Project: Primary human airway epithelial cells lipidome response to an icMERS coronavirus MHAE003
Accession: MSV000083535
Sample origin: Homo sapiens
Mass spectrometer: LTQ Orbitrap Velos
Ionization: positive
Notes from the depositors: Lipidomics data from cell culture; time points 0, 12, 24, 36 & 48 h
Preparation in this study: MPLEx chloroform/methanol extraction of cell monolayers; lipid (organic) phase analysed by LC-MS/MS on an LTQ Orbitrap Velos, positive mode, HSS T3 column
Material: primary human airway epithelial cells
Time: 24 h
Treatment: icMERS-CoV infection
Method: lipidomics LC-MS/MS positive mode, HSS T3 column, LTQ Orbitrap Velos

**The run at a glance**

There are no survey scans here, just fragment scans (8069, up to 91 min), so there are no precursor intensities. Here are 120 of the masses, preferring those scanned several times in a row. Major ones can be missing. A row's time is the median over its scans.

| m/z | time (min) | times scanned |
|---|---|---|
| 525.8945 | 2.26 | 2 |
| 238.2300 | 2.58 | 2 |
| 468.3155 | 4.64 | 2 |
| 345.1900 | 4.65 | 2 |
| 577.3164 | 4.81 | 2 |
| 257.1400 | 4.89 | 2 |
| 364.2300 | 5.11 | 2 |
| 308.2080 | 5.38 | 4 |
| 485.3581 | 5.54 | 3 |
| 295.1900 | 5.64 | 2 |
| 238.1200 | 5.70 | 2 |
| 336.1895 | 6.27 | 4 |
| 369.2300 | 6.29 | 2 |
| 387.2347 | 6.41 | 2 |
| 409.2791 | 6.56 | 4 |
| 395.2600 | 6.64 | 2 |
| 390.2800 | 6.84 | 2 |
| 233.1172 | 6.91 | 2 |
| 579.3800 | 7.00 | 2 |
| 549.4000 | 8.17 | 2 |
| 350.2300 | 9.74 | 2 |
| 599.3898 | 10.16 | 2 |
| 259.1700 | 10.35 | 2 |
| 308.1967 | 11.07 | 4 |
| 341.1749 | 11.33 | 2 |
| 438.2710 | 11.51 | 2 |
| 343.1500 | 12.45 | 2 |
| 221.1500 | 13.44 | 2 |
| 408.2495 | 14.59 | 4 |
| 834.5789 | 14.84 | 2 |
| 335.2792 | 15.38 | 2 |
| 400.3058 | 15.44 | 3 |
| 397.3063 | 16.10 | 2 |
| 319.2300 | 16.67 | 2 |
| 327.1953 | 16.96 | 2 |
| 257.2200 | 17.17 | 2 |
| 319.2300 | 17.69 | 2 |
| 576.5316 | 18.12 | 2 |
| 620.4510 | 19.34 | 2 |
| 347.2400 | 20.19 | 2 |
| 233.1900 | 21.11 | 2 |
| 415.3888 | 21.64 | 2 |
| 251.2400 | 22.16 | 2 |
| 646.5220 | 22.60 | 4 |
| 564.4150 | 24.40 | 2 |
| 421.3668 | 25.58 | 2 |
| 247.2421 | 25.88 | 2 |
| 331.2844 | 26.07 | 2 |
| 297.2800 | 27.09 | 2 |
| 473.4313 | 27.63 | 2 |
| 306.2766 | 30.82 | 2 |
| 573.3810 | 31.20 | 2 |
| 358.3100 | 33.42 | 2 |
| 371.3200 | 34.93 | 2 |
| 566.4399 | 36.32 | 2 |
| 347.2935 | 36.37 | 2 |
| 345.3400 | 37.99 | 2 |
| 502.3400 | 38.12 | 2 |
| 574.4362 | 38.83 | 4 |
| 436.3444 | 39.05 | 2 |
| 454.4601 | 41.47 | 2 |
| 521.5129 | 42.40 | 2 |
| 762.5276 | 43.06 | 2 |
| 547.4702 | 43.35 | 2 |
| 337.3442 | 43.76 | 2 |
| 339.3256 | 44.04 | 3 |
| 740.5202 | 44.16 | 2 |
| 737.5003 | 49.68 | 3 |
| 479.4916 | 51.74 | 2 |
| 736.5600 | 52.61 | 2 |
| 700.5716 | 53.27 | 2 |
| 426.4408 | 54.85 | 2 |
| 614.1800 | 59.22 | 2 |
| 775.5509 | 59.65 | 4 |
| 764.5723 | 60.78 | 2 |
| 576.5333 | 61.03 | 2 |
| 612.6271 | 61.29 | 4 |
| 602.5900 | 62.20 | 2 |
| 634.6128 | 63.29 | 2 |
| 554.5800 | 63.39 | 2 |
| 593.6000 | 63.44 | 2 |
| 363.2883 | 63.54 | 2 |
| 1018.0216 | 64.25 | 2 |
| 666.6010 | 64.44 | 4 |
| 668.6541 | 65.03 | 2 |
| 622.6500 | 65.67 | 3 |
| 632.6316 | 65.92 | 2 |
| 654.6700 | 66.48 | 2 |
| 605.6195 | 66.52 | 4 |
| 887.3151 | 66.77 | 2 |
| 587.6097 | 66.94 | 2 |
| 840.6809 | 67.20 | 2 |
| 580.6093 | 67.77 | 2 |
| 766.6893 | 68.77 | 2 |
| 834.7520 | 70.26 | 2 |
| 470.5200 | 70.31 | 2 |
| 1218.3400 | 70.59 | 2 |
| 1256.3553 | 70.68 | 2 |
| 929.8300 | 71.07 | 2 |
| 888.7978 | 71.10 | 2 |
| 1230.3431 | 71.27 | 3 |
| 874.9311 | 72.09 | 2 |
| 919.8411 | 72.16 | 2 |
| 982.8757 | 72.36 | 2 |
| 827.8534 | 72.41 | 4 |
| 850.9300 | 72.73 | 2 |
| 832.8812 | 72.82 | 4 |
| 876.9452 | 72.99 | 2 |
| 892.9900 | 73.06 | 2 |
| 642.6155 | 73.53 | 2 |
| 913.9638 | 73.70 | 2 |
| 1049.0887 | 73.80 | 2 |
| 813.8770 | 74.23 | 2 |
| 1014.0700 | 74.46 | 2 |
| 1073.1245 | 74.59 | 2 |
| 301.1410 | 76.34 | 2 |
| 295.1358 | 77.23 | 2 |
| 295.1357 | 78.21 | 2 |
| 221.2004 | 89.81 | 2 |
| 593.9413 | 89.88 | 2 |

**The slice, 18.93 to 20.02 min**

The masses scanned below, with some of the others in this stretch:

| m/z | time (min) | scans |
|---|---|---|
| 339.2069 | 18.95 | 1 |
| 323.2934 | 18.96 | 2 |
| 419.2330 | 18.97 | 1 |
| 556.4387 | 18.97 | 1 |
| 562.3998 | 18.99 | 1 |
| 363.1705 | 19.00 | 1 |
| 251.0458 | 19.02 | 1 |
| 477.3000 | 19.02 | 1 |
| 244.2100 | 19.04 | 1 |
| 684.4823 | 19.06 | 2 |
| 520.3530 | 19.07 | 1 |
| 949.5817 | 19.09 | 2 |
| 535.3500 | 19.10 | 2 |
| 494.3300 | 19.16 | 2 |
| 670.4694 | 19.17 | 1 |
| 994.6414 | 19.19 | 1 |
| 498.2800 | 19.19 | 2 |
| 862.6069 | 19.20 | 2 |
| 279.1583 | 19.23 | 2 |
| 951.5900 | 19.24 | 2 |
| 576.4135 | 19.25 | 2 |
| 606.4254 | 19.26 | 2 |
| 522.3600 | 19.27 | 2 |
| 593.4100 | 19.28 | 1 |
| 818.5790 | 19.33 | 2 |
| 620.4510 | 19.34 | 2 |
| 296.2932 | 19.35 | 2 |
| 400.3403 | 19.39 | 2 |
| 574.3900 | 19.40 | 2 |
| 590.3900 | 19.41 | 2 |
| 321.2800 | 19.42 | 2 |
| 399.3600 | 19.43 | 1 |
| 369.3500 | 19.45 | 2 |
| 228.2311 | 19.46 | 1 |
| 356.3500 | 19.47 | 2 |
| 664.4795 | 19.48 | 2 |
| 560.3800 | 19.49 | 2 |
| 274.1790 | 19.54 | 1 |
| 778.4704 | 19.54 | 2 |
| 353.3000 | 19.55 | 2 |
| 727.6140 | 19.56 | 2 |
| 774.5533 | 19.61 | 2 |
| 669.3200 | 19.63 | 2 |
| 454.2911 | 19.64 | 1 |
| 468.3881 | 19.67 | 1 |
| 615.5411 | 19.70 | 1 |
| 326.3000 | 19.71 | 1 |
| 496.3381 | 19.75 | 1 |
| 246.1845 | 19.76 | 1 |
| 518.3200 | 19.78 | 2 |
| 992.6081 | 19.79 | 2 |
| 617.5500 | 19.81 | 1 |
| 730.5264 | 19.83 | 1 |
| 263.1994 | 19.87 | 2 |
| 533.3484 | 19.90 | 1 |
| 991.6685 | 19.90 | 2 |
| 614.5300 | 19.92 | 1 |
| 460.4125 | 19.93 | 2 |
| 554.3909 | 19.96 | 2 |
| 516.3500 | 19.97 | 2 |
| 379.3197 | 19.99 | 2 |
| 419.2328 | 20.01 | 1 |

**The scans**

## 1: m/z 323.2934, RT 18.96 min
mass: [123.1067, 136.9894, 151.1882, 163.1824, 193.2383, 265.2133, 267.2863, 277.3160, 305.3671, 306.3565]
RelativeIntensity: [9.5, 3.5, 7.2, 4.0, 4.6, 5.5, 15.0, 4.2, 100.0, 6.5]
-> Composition C21H39O2+; not identified further. This scan alone may not settle the call. Some main peaks are unassigned, so the spectrum may be mixed.

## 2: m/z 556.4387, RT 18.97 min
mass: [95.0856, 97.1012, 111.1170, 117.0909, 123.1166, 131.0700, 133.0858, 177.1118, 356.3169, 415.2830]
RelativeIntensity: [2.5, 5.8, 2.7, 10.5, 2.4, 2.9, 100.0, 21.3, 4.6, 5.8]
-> [M+NH4]+ of C28H58O9; a weak lead is Octaethylene glycol monododecyl ether, CCCCCCCCCCCCOCCOCCOCCOCCOCCOCCOCCOCCO or something close to it. Confidence 0.69. Likely class: Organooxygen compounds.
Fragment ions: 97.1012 = C7H13+; 117.0909 = C6H13O2+; 133.0858 = C6H13O3+; 177.1118 = C8H17O4+

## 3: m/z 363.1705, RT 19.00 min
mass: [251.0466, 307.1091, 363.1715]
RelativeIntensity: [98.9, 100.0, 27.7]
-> Tentative composition C20H28O4P+. Confidence 0.54. Likely class: Organic phosphoric acids and derivatives.
Fragment ions: 251.0466 = C12H12O4P+; 307.1091 = C16H20O4P+ (loss of C4H8); 363.1715 = C20H28O4P+ precursor
Possible structures for C20H27O4P [M+H]+ (probability): bis(4-tert-butylphenyl) hydrogen phosphate, CC(C)(C)c1ccc(OP(=O)(O)Oc2ccc(C(C)(C)C)cc2)cc1: 23%; bis(2-tert-butylphenyl) hydrogen phosphate, CC(C)(C)c1ccccc1OP(=O)(O)Oc1ccccc1C(C)(C)C: 8%; none of these: 69%

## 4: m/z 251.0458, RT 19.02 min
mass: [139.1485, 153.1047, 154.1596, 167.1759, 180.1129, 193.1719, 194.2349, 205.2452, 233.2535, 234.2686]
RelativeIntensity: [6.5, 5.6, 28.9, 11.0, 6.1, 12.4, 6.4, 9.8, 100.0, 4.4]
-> Formula: undetermined. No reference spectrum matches.

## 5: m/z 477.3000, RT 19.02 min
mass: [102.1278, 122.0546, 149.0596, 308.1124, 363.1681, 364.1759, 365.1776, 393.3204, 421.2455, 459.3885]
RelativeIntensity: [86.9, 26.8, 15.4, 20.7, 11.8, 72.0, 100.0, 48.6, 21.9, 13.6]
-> By mass alone: 102.1278 C6H16N+. Formula: undetermined. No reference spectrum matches.

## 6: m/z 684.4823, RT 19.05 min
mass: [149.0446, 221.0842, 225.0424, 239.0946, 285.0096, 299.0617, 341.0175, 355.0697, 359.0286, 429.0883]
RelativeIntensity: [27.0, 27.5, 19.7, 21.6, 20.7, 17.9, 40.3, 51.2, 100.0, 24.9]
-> Likely siloxane background ion. Confidence 0.95.

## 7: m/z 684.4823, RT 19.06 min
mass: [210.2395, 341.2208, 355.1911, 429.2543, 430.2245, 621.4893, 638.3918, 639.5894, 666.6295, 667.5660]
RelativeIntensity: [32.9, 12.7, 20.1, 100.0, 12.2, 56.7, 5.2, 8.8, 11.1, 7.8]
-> Likely siloxane background ion. This scan alone may not settle the call. Confidence 0.93.

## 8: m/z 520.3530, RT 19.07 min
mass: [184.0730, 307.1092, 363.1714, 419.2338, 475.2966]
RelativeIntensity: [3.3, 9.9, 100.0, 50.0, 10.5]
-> [M+NH4]+ of C30H47O4P; best candidate, uncertain: bis(2,4-ditert-butylphenyl) ethyl phosphate, CCOP(=O)(Oc1ccc(C(C)(C)C)cc1C(C)(C)C)Oc1ccc(C(C)(C)C)cc1C(C)(C)C. Confidence 0.63.
Fragment ions: 307.1092 = C16H20O4P+; 363.1714 = C20H28O4P+; 419.2338 = C24H36O4P+; 475.2966 = C28H44O4P+ (loss of C2H7N)
Possible structures for C30H47O4P [M+NH4]+ (probability): bis(2,4-ditert-butylphenyl) ethyl phosphate, CCOP(=O)(Oc1ccc(C(C)(C)C)cc1C(C)(C)C)Oc1ccc(C(C)(C)C)cc1C(C)(C)C: 63%; none of these: 37%

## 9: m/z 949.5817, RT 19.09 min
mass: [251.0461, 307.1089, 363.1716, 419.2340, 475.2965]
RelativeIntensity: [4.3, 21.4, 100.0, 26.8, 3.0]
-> Tentative composition C56H87O8P2+. Confidence 0.68.
Fragment ions: 251.0461 = C12H12O4P+

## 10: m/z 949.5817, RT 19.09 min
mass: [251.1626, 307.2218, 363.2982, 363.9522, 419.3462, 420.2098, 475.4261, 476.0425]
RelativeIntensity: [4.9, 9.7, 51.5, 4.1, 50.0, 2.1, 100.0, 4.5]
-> Tentative composition C56H87O8P2+. This scan alone may not settle the call. Confidence 0.74.
Fragment ions: 251.1626 = C15H23O3+; 475.4261 = C28H60O3P+
Possible structures for C28H43O4P [2M+H]+ (probability): bis(2,4-ditert-butylphenyl) hydrogen phosphate, CC(C)(C)c1ccc(OP(=O)(O)Oc2ccc(C(C)(C)C)cc2C(C)(C)C)c(C(C)(C)C)c1: 29%; bis(2,6-ditert-butylphenyl) hydrogen phosphate, CC(C)(C)c1cccc(C(C)(C)C)c1OP(=O)(O)Oc1c(C(C)(C)C)cccc1C(C)(C)C: 3%; none of these: 68%

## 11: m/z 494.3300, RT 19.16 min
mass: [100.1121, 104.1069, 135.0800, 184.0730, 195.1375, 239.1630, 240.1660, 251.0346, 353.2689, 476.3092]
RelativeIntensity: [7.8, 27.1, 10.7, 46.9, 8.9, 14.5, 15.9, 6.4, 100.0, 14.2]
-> By mass alone: 104.1069 C5H14NO+, 100.1121 C6H14N+. Commonly read as 104.1069 (choline), though other structures fit. Formula: undetermined. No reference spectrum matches.

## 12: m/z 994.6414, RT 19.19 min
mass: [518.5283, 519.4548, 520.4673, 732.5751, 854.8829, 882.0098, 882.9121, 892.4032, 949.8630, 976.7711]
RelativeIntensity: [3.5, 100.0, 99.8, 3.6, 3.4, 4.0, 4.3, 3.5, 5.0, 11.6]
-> Tentative composition C46H84N13O11+.

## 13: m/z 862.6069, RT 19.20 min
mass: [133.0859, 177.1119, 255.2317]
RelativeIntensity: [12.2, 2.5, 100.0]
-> Likely CCCCCCCCCCCCCC(=O)OCCOCCOCCOCCOCCOCCOCCOCCOCCOCCOCCOCCOCCOCCO or a close isomer (C42H84O16, [M+NH4]+). Confidence 0.76. Likely class: Fatty Acyls.
Fragment ions: 133.0859 = C6H13O3+; 255.2317 = C16H31O2+

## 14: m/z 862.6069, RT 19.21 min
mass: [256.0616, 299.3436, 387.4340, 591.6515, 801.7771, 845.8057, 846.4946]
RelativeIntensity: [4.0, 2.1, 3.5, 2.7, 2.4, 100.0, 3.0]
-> Tentative composition C42H88NO16+. This scan alone may not settle the call. Some main peaks are unassigned, so the spectrum may be mixed.

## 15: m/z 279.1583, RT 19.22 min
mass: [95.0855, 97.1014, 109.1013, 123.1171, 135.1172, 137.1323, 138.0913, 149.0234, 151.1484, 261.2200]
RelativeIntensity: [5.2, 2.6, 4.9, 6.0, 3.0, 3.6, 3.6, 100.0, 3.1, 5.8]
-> Likely formula C16H22O4 ([M+H]+, ion C16H23O4+). Confidence 0.95. Likely class: Benzene and substituted derivatives.
Fragment ions: 95.0855 = C7H11+; 109.1013 = C8H13+; 123.1171 = C9H15+; 149.0234 = C8H5O3+

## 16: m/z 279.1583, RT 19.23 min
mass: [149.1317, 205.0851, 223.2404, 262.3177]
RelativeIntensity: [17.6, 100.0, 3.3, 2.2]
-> Likely formula C16H22O4 ([M+H]+, ion C16H23O4+). Confidence 0.72.
Fragment ions: 149.1317 = C11H17+; 205.0851 = C12H13O3+ (loss of C4H10O)

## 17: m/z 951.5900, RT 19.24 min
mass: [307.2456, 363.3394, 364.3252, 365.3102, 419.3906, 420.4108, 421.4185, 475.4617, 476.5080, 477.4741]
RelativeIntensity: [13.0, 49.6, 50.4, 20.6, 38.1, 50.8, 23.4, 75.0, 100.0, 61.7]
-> Tentative composition C56H87O8P2+. The selected precursor is its M+2 isotope peak. Confidence 0.51.

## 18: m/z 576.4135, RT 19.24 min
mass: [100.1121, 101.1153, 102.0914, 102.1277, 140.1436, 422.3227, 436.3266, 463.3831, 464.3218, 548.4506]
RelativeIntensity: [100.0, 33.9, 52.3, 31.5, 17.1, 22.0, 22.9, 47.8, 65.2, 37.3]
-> By mass alone: 140.1436 C9H18N+, 102.1277 C6H16N+, 100.1121 C6H14N+. Formula: undetermined. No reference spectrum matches.

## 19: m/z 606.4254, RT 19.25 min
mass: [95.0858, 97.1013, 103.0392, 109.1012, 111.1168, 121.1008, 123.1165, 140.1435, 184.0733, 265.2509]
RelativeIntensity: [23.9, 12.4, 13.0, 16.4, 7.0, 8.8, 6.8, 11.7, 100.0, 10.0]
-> By mass alone: 140.1435 C9H18N+, 123.1165 C9H15+, 121.1008 C9H13+, 111.1168 C8H15+, 109.1012 C8H13+, 103.0392 C4H7O3+, 97.1013 C7H13+, 95.0858 C7H11+. Formula: undetermined. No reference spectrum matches.

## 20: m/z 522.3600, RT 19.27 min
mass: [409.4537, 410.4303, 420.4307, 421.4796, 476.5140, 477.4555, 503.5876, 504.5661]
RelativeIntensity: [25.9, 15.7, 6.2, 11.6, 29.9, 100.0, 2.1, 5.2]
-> Tentative composition C30H51NO4P+. The selected precursor is its M+2 isotope peak.

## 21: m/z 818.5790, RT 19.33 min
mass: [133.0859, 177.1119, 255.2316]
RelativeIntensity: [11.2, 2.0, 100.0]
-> Likely CCCCCCCCCCCCCC(=O)OCCOCCOCCOCCOCCOCCOCCOCCOCCOCCOCCOCCOCCO or a close isomer (C40H80O15, [M+NH4]+). Confidence 0.77. Likely class: Fatty Acyls.
Fragment ions: 133.0859 = C6H13O3+; 255.2316 = C16H31O2+

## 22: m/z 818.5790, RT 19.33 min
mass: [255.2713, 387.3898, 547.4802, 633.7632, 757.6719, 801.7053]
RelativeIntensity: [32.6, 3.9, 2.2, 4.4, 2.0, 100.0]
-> Composition C40H84NO15+; not identified further. This scan alone may not settle the call. Some main peaks are unassigned, so the spectrum may be mixed.

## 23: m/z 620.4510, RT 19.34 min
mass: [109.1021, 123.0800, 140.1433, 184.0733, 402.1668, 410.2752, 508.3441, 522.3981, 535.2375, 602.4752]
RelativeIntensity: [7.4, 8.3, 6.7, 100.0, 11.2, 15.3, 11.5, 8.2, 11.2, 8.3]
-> By mass alone: 140.1433 C9H18N+, 109.1021 C8H13+. Formula: undetermined. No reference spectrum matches.

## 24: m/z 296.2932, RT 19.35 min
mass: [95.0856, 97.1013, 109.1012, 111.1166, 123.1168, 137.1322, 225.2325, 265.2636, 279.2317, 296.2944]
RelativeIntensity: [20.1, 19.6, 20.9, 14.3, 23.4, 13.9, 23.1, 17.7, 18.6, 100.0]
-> Likely formula C19H34O ([M+NH4]+, ion C19H38NO+). Confidence 0.75.
Fragment ions: 95.0856 = C7H11+; 97.1013 = C7H13+; 109.1012 = C8H13+; 111.1166 = C8H15+; 123.1168 = C9H15+; 137.1322 = C10H17+; 296.2944 = C19H38NO+ precursor

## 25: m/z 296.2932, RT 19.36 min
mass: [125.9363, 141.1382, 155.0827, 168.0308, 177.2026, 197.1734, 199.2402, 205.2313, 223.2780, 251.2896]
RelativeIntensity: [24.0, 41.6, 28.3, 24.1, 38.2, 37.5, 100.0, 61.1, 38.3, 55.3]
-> Composition C19H38NO+; not identified further. This scan alone may not settle the call. Some main peaks are unassigned, so the spectrum may be mixed.

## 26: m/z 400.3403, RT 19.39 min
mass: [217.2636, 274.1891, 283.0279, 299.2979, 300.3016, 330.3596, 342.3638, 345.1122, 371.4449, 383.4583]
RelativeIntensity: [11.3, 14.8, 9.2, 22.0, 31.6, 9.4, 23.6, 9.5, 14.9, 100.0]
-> Tentative composition C23H46NO4+.

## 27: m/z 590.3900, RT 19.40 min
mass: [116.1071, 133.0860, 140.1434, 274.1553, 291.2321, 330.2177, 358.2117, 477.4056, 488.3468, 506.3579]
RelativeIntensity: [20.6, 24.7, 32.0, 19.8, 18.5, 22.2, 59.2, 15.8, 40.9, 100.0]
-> By mass alone: 140.1434 C9H18N+. Formula: undetermined. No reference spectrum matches.

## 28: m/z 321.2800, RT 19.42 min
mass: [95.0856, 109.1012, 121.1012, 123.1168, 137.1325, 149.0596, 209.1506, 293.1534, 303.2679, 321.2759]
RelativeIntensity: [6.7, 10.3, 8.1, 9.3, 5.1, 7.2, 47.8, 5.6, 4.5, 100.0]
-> By mass alone: 137.1325 C10H17+, 123.1168 C9H15+, 121.1012 C9H13+, 109.1012 C8H13+, 95.0856 C7H11+. Formula: undetermined. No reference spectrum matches.

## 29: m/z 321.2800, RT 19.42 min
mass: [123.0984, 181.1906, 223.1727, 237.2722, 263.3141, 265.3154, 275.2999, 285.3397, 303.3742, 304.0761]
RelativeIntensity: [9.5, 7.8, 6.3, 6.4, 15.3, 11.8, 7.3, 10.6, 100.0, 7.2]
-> Tentative composition C21H37O2+. This scan alone may not settle the call. Some main peaks are unassigned, so the spectrum may be mixed.

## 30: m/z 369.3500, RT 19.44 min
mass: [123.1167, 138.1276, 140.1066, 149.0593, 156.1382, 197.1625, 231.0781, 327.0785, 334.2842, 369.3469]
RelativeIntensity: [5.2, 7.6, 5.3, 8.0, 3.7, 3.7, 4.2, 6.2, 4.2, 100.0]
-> By mass alone: 138.1276 C9H16N+, 123.1167 C9H15+. Formula: undetermined. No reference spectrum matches.

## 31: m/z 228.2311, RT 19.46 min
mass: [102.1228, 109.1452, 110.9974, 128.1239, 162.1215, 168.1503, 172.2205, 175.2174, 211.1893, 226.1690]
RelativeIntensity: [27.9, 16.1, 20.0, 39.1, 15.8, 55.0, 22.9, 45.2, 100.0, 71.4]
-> Tentative composition C14H30NO+. This scan alone may not settle the call.

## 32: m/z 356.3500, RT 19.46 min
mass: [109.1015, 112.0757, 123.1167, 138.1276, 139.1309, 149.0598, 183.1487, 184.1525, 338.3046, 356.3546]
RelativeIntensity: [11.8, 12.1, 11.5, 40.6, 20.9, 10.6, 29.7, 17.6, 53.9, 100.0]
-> Tentative composition C22H46NO2+. This scan alone may not settle the call.

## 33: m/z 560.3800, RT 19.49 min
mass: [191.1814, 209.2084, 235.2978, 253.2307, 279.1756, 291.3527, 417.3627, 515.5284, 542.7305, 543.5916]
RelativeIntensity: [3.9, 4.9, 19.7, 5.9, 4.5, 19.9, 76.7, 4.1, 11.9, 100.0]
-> Tentative composition C29H54NO9+. This scan alone may not settle the call. Some main peaks are unassigned, so the spectrum may be mixed.

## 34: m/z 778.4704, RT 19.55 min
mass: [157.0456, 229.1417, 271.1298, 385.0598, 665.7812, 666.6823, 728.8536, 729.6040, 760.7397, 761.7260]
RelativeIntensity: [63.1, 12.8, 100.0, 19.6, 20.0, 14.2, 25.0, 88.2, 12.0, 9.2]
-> Tentative composition C42H68NO12+. Some main peaks are unassigned, so the spectrum may be mixed.

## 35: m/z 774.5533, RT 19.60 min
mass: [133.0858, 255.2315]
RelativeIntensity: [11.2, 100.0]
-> [M+NH4]+ of C38H76O14; a weak lead is CCCCCCCCCCCCCC(=O)OCCOCCOCCOCCOCCOCCOCCOCCOCCOCCOCCOCCO or something close to it. Confidence 0.51.
Fragment ions: 133.0858 = C6H13O3+; 255.2315 = C16H31O2+

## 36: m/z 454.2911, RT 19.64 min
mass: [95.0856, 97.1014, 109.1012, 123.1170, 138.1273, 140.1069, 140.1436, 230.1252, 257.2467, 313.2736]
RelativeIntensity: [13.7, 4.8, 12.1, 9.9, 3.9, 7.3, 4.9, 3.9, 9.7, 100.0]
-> LPE 16:0, C21H44NO7P, [M+H]+; lysophosphatidylethanolamine by its class-specific fragments. Branching and the place of the chain on the backbone are not determined.
Fragment ions: 95.0856 = C7H11+; 97.1014 = C7H13+; 109.1012 = C8H13+; 123.1170 = C9H15+; 140.1069 = C8H14NO+; 140.1436 = C9H18N+; 257.2467 = C16H33O2+; 313.2736 = C19H37O3+

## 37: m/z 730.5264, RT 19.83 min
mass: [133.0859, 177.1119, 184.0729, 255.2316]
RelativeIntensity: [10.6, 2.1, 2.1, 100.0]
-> Likely CCCCCCCCCCCCCC(=O)OCCOCCOCCOCCOCCOCCOCCOCCOCCOCCOCCO or a close isomer (C36H72O13, [M+NH4]+). Confidence 0.76. Likely class: Fatty Acyls.
Fragment ions: 133.0859 = C6H13O3+; 255.2316 = C16H31O2+

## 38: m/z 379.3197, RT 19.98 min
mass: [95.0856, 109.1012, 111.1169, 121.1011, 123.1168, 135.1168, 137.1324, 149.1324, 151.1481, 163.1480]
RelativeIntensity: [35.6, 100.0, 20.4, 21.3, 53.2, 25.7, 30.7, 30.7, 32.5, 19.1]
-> Likely formula C24H42O3 ([M+H]+, ion C24H43O3+). Confidence 0.72.
Fragment ions: 95.0856 = C7H11+; 109.1012 = C8H13+; 111.1169 = C8H15+; 121.1011 = C9H13+; 123.1168 = C9H15+; 135.1168 = C10H15+; 137.1324 = C10H17+; 149.1324 = C11H17+; 151.1481 = C11H19+; 163.1480 = C12H19+

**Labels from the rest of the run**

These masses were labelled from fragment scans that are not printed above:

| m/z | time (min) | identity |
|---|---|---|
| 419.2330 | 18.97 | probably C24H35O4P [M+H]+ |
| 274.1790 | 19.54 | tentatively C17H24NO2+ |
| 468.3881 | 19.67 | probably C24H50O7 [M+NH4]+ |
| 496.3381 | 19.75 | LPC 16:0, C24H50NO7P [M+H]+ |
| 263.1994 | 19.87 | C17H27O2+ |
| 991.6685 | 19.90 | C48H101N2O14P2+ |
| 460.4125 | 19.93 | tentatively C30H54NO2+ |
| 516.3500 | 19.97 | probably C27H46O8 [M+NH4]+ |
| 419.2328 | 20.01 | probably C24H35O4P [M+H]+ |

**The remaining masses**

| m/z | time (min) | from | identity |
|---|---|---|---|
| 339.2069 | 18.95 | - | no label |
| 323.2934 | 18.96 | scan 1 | probably C21H39O2+ (the spectrum may be mixed) |
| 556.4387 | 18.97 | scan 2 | tentatively Octaethylene glycol monododecyl ether or an isomer, C28H58O9 [M+NH4]+, usually a lab contaminant |
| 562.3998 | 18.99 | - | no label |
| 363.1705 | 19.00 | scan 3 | tentatively C20H28O4P+ |
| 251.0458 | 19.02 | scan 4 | no label |
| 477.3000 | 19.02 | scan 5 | no label |
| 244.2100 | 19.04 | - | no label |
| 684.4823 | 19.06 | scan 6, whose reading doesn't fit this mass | no label |
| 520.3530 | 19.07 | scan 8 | tentatively bis(2,4-ditert-butylphenyl) ethyl phosphate, C30H47O4P [M+NH4]+, usually a lab contaminant |
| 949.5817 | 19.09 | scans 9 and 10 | tentatively C56H87O8P2+ |
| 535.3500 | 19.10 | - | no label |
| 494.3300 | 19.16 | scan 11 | no label |
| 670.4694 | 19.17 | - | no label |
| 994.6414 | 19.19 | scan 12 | tentatively C46H84N13O11+ |
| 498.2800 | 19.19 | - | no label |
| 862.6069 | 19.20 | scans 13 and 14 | likely CCCCCCCCCCCCCC(=O)OCCOCCOCCOCCOCCOCCOCCOCCOCCOCCOCCOCCOCCOCCO or an isomer, C42H84O16 [M+NH4]+, usually a lab contaminant |
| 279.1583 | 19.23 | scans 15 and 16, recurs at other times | probably C16H22O4 [M+H]+ (perhaps background, or a peak's tail) |
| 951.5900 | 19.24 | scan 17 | perhaps an isotope peak of C56H87O8P2+ |
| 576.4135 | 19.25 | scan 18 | no label |
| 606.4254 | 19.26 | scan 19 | no label |
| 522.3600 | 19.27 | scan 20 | perhaps an isotope peak of C30H51NO4P+ |
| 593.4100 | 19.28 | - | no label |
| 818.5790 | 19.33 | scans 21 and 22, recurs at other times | likely CCCCCCCCCCCCCC(=O)OCCOCCOCCOCCOCCOCCOCCOCCOCCOCCOCCOCCOCCO or an isomer, C40H80O15 [M+NH4]+, usually a lab contaminant (perhaps background, or a peak's tail) |
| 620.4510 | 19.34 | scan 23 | no label |
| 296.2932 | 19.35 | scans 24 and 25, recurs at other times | probably C19H34O [M+NH4]+ (perhaps background, or a peak's tail) |
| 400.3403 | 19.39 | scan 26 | tentatively C23H46NO4+ |
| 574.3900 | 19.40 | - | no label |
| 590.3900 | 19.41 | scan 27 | no label |
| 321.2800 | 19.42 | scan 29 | tentatively C21H37O2+ (the spectrum may be mixed) |
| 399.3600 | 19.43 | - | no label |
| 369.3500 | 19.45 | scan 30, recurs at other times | no label (perhaps background, or a peak's tail) |
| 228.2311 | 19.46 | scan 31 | tentatively C14H30NO+ |
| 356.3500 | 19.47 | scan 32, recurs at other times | tentatively C22H46NO2+ (perhaps background, or a peak's tail) |
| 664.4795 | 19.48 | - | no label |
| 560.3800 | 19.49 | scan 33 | tentatively C29H54NO9+ (the spectrum may be mixed) |
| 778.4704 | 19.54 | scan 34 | tentatively C42H68NO12+ (the spectrum may be mixed) |
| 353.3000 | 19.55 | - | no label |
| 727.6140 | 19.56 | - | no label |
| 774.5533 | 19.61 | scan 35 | tentatively CCCCCCCCCCCCCC(=O)OCCOCCOCCOCCOCCOCCOCCOCCOCCOCCOCCOCCO or an isomer, C38H76O14 [M+NH4]+, usually a lab contaminant |
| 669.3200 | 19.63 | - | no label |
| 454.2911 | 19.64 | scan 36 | LPE 16:0, C21H44NO7P [M+H]+ |
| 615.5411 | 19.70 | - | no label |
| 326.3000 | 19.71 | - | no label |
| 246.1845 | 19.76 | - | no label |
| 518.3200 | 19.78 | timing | probably [M+Na]+ of the molecule that gives 496.3381 (LPC 16:0) |
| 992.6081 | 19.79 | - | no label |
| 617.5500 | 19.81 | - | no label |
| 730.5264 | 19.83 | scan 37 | likely CCCCCCCCCCCCCC(=O)OCCOCCOCCOCCOCCOCCOCCOCCOCCOCCOCCO or an isomer, C36H72O13 [M+NH4]+, usually a lab contaminant |
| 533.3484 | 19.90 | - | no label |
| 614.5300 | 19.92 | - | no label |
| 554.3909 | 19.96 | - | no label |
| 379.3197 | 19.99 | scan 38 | probably C24H42O3 [M+H]+ |

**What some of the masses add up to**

- At 19.75 min, 2 masses probably come from one molecule, LPC 16:0 (C24H50NO7P): 496.3381 [M+H]+ and 518.3200 [M+Na]+.